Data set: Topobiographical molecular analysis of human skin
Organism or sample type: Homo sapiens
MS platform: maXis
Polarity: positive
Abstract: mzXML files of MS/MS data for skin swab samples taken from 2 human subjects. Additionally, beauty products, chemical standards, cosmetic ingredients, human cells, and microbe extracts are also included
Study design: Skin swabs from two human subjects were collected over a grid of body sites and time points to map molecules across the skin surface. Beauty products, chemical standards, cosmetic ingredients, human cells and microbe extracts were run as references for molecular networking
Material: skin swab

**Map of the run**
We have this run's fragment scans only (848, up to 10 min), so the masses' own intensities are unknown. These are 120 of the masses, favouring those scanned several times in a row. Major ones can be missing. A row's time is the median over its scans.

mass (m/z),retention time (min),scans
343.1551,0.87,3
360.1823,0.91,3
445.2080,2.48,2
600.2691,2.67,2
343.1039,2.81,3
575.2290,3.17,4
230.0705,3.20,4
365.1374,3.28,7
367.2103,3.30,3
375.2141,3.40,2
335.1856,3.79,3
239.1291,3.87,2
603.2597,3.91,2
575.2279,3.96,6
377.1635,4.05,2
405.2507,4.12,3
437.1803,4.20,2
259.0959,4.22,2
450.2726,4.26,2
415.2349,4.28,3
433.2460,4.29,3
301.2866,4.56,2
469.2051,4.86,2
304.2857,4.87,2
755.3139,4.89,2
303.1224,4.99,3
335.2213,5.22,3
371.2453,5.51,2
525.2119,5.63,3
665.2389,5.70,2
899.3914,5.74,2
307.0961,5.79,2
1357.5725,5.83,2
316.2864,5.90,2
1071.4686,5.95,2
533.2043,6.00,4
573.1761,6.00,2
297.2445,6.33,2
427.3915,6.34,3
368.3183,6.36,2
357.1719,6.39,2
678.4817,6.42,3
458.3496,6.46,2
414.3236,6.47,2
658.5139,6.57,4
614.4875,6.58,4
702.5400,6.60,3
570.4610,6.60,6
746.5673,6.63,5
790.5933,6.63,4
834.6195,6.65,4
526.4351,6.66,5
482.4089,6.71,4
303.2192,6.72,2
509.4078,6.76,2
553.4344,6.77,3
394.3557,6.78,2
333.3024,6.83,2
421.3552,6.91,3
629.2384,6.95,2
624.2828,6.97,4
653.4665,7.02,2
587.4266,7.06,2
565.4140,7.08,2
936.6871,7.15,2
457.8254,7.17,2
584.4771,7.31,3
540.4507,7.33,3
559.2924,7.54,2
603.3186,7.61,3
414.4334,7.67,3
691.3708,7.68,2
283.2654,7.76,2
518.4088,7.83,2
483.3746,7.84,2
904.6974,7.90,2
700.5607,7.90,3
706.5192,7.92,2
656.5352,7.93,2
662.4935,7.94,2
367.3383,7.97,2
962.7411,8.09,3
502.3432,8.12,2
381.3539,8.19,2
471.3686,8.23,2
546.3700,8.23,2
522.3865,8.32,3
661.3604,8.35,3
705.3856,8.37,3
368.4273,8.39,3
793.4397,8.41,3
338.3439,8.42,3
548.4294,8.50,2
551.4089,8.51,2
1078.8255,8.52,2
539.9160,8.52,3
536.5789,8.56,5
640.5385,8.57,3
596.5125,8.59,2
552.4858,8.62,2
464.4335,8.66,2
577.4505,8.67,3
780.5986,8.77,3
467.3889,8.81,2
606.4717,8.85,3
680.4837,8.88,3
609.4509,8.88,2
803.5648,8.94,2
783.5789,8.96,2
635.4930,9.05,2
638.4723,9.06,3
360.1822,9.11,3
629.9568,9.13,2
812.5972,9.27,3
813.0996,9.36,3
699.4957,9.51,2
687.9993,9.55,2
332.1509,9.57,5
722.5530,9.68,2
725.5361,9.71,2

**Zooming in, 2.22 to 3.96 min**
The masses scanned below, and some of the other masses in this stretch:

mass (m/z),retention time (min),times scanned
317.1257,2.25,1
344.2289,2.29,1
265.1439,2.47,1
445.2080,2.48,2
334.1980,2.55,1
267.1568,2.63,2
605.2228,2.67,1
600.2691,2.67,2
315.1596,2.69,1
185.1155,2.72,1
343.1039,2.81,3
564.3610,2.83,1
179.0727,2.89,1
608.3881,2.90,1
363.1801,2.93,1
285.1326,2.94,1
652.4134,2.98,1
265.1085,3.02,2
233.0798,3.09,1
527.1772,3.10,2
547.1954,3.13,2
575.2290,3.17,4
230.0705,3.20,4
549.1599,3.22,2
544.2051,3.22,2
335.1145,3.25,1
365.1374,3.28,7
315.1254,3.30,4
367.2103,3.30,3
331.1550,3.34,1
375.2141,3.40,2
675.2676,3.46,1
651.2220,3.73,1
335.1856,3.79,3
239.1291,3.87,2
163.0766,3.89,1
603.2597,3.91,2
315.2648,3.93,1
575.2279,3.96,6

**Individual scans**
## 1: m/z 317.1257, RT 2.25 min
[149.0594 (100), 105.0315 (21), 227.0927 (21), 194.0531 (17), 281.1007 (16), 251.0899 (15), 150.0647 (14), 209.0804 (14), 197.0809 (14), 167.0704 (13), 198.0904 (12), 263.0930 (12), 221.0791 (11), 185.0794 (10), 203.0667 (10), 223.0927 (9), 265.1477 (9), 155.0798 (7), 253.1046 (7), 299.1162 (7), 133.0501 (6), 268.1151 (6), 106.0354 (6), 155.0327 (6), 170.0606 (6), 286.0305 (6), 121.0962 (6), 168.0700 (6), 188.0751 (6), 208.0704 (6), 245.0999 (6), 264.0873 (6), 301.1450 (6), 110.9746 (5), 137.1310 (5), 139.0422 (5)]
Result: C14H21O8+; most likely C14H20O8 as [M+H]+. No structure assigned. Confidence 0.82.
Peaks:
- 105.0315: C7H5O+
- 133.0501: C5H9O4+
- 137.1310: C10H17+
- 149.0594: C9H9O2+
- 155.0327: C7H7O4+
- 167.0704: C9H11O3+
- 185.0794: C9H13O4+
- 197.0809: C10H13O4+
- 209.0804: C11H13O4+
- 221.0791: C12H13O4+
- 223.0927: C12H15O4+ loss of C2H6O4
- 227.0927: C11H15O5+ loss of C3H6O3
- 245.0999: C11H17O6+ loss of C3H4O2
- 251.0899: C13H15O5+
- 253.1046: C13H17O5+ loss of CH2O2 + H2O
- 263.0930: C14H15O5+ loss of 3 H2O
- 281.1007: C14H17O6+ loss of 2 H2O

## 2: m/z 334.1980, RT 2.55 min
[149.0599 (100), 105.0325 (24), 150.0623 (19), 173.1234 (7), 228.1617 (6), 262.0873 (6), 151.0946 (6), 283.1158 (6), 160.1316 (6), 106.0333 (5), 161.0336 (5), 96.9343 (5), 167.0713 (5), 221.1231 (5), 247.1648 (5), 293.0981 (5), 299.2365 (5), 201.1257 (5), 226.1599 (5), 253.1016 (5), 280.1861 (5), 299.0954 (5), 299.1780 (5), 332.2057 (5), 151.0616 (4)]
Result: Tentative composition C19H28NO4+. A better scan would help confirm this. Confidence 0.74.
Peaks:
- 105.0325: C7H5O+
- 149.0599: C9H9O2+
- 151.0946: C6H15O4+
- 160.1316: C8H18NO2+
- 201.1257: C14H17O+
- 226.1599: C16H20N+
- 280.1861: C16H26NO3+ loss of C3H2O

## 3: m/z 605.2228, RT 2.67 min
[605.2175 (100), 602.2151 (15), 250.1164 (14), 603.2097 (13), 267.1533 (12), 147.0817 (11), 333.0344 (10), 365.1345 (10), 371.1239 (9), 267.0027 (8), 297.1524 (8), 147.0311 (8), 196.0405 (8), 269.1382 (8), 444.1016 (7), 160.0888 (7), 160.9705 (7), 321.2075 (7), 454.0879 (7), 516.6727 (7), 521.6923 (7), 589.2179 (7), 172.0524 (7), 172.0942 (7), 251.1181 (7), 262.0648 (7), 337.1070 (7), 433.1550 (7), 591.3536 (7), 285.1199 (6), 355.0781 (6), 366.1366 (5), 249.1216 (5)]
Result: Tentative composition C28H38NaO13+. A better scan would help confirm this.

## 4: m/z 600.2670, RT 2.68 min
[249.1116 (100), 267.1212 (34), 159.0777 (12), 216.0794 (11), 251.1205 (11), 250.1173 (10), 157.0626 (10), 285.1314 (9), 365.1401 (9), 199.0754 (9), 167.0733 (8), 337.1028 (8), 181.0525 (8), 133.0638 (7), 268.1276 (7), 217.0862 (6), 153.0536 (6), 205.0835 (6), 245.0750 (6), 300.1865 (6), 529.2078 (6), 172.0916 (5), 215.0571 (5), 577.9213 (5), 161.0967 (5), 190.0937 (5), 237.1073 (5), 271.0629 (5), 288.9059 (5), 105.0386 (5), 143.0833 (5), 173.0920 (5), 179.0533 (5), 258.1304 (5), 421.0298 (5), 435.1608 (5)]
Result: [M+NH4]+ of C28H38O13: Lyoniresinol 9'-glucoside, COc1cc(C2c3c(cc(OC)c(O)c3OC)CC(CO)C2COC2OC(CO)C(O)C(O)C2O)cc(OC)c1O, or an isomer much like it. Confidence 0.94.
Candidates for C28H38O13 [M+NH4]+, with the chance of each:
- Lyoniresinol 9'-glucoside, COc1cc(C2c3c(cc(OC)c(O)c3OC)CC(CO)C2COC2OC(CO)C(O)C(O)C2O)cc(OC)c1O 0.44
- Lyoniresinol 9-glucoside, COc1cc(C2c3c(cc(OC)c(O)c3OC)CC(COC3OC(CO)C(O)C(O)C3O)C2CO)cc(OC)c1O 0.07
- none of these 0.49
Peaks:
- 133.0638: C9H9O+
- 143.0833: C11H11+
- 153.0536: C8H9O3+
- 157.0626: C11H9O+
- 159.0777: C11H11O+
- 161.0967: C11H13O+
- 179.0533: C6H11O6+
- 199.0754: C13H11O2+
- 205.0835: C12H13O3+
- 216.0794: C16H10N+
- 217.0862: C13H13O3+
- 249.1116: C14H17O4+
- 258.1304: C12H20NO5+
- 267.1212: C14H19O5+
- 271.0629: C8H15O10+
- 285.1314: C14H21O6+
- 365.1401: C15H25O10+
- 435.1608: C22H27O9+
- 529.2078: C28H33O10+

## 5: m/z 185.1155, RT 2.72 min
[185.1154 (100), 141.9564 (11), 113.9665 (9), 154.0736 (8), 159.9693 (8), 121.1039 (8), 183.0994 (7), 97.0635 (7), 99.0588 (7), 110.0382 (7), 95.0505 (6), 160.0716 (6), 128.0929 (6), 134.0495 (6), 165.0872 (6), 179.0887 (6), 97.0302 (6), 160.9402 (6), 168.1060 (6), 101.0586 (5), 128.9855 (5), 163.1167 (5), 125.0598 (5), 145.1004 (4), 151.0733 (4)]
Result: Tentative composition C10H17O3+. A better scan would help confirm this.

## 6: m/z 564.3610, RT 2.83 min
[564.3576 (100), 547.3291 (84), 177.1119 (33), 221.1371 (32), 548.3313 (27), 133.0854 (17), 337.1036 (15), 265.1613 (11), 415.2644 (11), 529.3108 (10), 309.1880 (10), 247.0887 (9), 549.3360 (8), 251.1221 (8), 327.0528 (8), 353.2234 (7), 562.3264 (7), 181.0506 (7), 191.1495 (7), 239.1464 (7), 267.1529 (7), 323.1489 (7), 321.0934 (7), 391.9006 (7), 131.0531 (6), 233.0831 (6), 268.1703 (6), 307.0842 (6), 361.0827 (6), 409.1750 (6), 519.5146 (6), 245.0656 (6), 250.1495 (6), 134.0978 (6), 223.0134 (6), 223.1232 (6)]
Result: [M+NH4]+ of C24H50O13; a weak lead is dodecaethylene glycol, OCCOCCOCCOCCOCCOCCOCCOCCOCCOCCOCCOCCO or something close to it. Confidence 0.58.
Candidates for C24H50O13 [M+NH4]+, with the chance of each:
- dodecaethylene glycol, OCCOCCOCCOCCOCCOCCOCCOCCOCCOCCOCCOCCO 0.43
- none of these 0.57
Peaks:
- 133.0854: C6H13O3+
- 177.1119: C8H17O4+
- 221.1371: C10H21O5+
- 239.1464: C10H23O6+
- 245.0656: C10H13O7+
- 265.1613: C12H25O6+
- 268.1703: C18H22NO+
- 307.0842: C8H19O12+
- 309.1880: C14H29O7+
- 415.2644: C22H39O7+
- 547.3291: C24H51O13+ loss of NH3
- 564.3576: C24H54NO13+ (precursor)

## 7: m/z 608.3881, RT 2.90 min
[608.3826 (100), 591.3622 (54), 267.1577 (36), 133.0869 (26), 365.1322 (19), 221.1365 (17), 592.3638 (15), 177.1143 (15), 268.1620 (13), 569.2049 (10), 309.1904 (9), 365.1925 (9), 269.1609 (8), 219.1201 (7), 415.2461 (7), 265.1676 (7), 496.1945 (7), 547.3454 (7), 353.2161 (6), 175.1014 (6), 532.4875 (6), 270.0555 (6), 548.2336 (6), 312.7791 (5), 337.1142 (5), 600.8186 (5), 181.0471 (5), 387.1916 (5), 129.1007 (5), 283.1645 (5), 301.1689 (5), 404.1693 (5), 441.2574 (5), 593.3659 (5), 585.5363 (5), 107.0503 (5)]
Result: Tentative composition C26H58NO14+. This ion alone may not settle the call. Confidence 0.72.
Peaks:
- 107.0503: C7H7O+
- 133.0869: C6H13O3+
- 181.0471: C9H9O4+
- 219.1201: C10H19O5+
- 221.1365: C10H21O5+
- 267.1577: C15H23O4+
- 283.1645: C19H23O2+
- 309.1904: C14H29O7+
- 591.3622: C26H55O14+ loss of NH3
- 608.3826: C26H58NO14+ (precursor)

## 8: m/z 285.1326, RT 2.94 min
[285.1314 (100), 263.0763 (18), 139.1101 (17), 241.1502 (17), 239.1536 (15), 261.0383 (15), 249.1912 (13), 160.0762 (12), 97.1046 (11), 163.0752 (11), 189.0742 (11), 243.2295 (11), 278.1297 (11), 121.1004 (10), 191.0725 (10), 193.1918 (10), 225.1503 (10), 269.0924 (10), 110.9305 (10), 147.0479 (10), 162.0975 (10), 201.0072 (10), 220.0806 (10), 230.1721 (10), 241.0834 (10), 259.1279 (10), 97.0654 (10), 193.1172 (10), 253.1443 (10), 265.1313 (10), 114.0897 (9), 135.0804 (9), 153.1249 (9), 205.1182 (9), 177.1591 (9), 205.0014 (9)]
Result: Tentative composition C12H22NaO6+. This ion alone may not settle the call.

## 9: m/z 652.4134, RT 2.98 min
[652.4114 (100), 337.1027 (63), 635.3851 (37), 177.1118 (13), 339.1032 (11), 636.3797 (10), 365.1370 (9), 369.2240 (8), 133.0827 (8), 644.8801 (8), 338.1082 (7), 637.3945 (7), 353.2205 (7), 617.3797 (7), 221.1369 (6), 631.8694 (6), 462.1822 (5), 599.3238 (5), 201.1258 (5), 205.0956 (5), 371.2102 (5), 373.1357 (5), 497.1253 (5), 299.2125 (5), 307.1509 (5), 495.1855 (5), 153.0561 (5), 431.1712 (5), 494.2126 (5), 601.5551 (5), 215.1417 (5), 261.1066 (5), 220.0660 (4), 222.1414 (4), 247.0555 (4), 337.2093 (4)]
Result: Ion formula C28H62NO15+; adduct and structure open. A better scan would help confirm this.

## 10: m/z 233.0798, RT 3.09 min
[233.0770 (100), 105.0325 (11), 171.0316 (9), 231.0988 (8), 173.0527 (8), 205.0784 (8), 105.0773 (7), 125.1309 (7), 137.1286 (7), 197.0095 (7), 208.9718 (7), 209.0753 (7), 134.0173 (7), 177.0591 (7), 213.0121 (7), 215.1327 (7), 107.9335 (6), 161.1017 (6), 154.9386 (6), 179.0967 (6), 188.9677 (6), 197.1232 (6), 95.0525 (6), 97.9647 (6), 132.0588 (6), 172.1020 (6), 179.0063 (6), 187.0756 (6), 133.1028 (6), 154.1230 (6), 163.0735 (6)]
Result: Tentative composition C11H14NaO4+. This ion alone may not settle the call.

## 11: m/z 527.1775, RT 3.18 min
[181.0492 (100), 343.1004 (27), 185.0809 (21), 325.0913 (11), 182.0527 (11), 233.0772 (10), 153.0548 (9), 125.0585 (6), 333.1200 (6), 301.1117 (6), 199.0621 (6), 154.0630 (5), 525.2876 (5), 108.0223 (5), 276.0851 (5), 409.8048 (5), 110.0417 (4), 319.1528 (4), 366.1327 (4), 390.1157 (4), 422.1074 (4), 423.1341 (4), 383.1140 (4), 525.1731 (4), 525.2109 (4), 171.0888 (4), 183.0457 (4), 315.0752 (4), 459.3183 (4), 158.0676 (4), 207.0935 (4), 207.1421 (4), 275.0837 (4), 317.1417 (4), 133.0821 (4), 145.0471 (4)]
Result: C24H31O13+; most likely C24H30O13 as [M+H]+. No structure assigned. Confidence 0.81.
Candidates for C24H30O13 [M+H]+, with the chance of each:
- COc1cc(C(=O)OCC2OC(Oc3cc(OC)c(OC)c(OC)c3)C(O)C(O)C2O)cc(OC)c1O 0.26
- COc1cc(OC)c(OC2OC(COC(=O)c3cc(OC)c(O)c(OC)c3)C(O)C(O)C2O)c(OC)c1 (in silico) 0.03
- none of these 0.71
Peaks:
- 125.0585: C7H9O2+
- 153.0548: C8H9O3+
- 181.0492: C9H9O4+
- 185.0809: C9H13O4+
- 233.0772: C13H13O4+
- 301.1117: C10H21O10+
- 319.1528: C18H23O5+
- 325.0913: C15H17O8+
- 333.1200: C14H21O9+
- 343.1004: C15H19O9+

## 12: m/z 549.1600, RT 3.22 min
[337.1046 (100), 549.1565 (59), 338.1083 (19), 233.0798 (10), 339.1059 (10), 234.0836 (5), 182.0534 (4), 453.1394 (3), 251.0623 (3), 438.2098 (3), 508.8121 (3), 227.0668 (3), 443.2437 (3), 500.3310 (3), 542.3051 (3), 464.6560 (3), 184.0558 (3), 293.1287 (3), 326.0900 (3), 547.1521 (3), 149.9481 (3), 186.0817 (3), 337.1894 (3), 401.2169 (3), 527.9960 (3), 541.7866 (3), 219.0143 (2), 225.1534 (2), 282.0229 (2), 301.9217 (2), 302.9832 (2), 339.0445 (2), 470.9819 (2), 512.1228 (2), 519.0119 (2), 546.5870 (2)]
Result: Tentative composition C24H30NaO13+. This ion alone may not settle the call. Confidence 0.65.

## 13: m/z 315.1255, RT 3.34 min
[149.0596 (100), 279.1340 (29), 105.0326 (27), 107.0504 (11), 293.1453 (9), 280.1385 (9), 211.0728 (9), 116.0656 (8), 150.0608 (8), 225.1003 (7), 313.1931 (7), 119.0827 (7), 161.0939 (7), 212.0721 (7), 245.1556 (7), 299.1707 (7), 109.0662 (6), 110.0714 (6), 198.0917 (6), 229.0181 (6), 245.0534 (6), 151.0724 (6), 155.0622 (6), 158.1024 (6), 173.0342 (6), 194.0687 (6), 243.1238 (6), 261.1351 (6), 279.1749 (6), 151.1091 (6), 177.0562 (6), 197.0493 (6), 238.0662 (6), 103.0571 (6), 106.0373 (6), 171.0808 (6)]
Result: [M+H]+ of C18H18O5; a weak lead is Diethylene glycol dibenzoate, O=C(OCCOCCOC(=O)c1ccccc1)c1ccccc1 or something close to it. A better scan would help confirm this. Confidence 0.51.
Candidates for C18H18O5 [M+H]+, with the chance of each:
- Diethylene glycol dibenzoate, O=C(OCCOCCOC(=O)c1ccccc1)c1ccccc1 0.31
- none of these 0.69
Peaks:
- 105.0326: C7H5O+
- 107.0504: C7H7O+
- 149.0596: C9H9O2+
- 151.1091: C10H15O+
- 161.0939: C11H13O+
- 171.0808: C12H11O+
- 211.0728: C14H11O2+

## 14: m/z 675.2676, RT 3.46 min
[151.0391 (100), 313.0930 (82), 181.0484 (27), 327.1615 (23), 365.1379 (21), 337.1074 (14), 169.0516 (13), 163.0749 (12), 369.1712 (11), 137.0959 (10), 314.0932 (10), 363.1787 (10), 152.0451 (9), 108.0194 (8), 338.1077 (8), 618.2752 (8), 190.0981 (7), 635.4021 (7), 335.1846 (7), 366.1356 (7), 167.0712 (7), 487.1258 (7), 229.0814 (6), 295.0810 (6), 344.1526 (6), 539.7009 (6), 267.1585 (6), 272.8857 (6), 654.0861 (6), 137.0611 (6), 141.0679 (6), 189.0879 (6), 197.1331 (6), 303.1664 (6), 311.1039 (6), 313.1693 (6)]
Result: Tentative composition C34H43O14+. Confidence 0.65.
Candidates for C34H42O14 [M+H]+, with the chance of each:
- COc1cc(CC(CO)C(CO)Cc2ccc(OC3OC(COC(=O)c4ccc(O)c(OC)c4)C(O)C(O)C3O)c(OC)c2)ccc1O 0.19
- none of these 0.81
Peaks:
- 137.0959: C9H13O+
- 141.0679: C11H9+
- 151.0391: C8H7O3+
- 163.0749: C10H11O2+
- 167.0712: C9H11O3+
- 181.0484: C9H9O4+
- 189.0879: C12H13O2+
- 197.1331: C15H17+
- 267.1585: C15H23O4+
- 295.0810: C14H15O7+
- 311.1039: C22H15O2+
- 313.0930: C14H17O8+
- 327.1615: C13H27O9+
- 335.1846: C19H27O5+
- 363.1787: C20H27O6+
- 487.1258: C24H23O11+

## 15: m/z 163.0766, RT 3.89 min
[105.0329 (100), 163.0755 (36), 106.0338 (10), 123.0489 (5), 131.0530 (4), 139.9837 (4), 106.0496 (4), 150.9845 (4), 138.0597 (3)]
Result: Tentative composition C10H11O2+. A better scan would help confirm this. Confidence 0.70.
Candidates, with the chance of each:
- Allyl benzoate, C=CCOC(=O)c1ccccc1 as [M+H]+ 0.24
- Benzoylacetone, CC(=O)CC(=O)c1ccccc1 as [M+H]+ 0.07
- 3-hydroxypropyl benzoate, O=C(OCCCO)c1ccccc1 as [M+H-H2O]+ 0.04
- none of these 0.65
Peaks:
- 105.0329: C7H5O+ loss of C3H6O
- 163.0755: C10H11O2+ (precursor)

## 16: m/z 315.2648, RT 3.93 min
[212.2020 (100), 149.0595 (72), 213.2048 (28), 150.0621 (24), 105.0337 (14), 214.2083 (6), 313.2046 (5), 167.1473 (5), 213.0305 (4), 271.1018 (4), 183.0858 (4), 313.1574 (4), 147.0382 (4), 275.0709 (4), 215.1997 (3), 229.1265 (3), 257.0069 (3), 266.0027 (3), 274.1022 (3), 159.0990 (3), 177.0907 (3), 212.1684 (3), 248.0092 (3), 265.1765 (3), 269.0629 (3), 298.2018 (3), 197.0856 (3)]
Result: [M+H]+ of C17H34N2O3; best candidate, uncertain: carboxymethyl-[3-(decanoylamino)propyl]-dimethylazanium, CCCCCCCCCC(=O)NCCC[N+](C)(C)CC(=O)O. A better scan would help confirm this. Confidence 0.65.
Candidates for C17H35N2O3 [M+H]+, with the chance of each:
- carboxymethyl-[3-(decanoylamino)propyl]-dimethylazanium, CCCCCCCCCC(=O)NCCC[N+](C)(C)CC(=O)O 0.65
- none of these 0.35
Peaks:
- 105.0337: C7H5O+
- 149.0595: C9H9O2+
- 212.2020: C13H26NO+

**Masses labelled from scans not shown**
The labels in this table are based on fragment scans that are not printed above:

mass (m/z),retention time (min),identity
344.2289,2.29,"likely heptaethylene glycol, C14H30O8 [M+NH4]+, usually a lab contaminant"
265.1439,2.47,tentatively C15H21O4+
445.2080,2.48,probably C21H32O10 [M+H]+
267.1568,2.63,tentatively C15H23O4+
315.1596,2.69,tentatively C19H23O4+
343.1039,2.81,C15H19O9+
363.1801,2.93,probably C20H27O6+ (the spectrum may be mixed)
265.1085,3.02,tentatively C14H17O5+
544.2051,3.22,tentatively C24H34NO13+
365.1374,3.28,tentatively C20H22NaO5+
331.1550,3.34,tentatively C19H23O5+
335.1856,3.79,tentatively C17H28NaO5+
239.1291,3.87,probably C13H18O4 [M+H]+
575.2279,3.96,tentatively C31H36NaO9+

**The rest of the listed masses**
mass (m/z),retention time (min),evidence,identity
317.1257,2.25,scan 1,probably C14H20O8 [M+H]+
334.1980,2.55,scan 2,tentatively C19H28NO4+
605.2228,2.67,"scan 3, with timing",probably [M+Na]+ of the molecule that gives 600.2691 (Lyoniresinol 9'-glucoside or an isomer)
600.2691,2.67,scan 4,"Lyoniresinol 9'-glucoside or an isomer, C28H38O13 [M+NH4]+"
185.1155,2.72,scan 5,tentatively C10H17O3+
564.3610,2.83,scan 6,"tentatively dodecaethylene glycol or an isomer, C24H50O13 [M+NH4]+, usually a lab contaminant"
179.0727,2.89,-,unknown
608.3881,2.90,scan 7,tentatively C26H58NO14+
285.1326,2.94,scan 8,tentatively C12H22NaO6+
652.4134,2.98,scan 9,probably C28H62NO15+
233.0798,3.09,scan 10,tentatively C11H14NaO4+
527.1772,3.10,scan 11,probably C24H30O13 [M+H]+
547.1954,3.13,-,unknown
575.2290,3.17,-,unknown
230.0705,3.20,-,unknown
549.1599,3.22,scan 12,tentatively C24H30NaO13+
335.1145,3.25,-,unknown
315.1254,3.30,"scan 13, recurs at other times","tentatively Diethylene glycol dibenzoate or an isomer, C18H18O5 [M+H]+, usually a lab contaminant (perhaps background, or a peak's tail)"
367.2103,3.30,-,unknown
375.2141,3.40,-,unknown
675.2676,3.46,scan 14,tentatively C34H43O14+
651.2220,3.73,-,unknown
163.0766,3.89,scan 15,tentatively C10H11O2+
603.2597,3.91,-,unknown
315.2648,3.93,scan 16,"tentatively carboxymethyl-[3-(decanoylamino)propyl]-dimethylazanium, C17H34N2O3 [M+H]+, usually a lab contaminant"

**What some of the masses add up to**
- At 2.67 min, 2 masses probably come from one molecule, Lyoniresinol 9'-glucoside or an isomer (C28H38O13): 600.2691 [M+NH4]+ and 605.2228 [M+Na]+.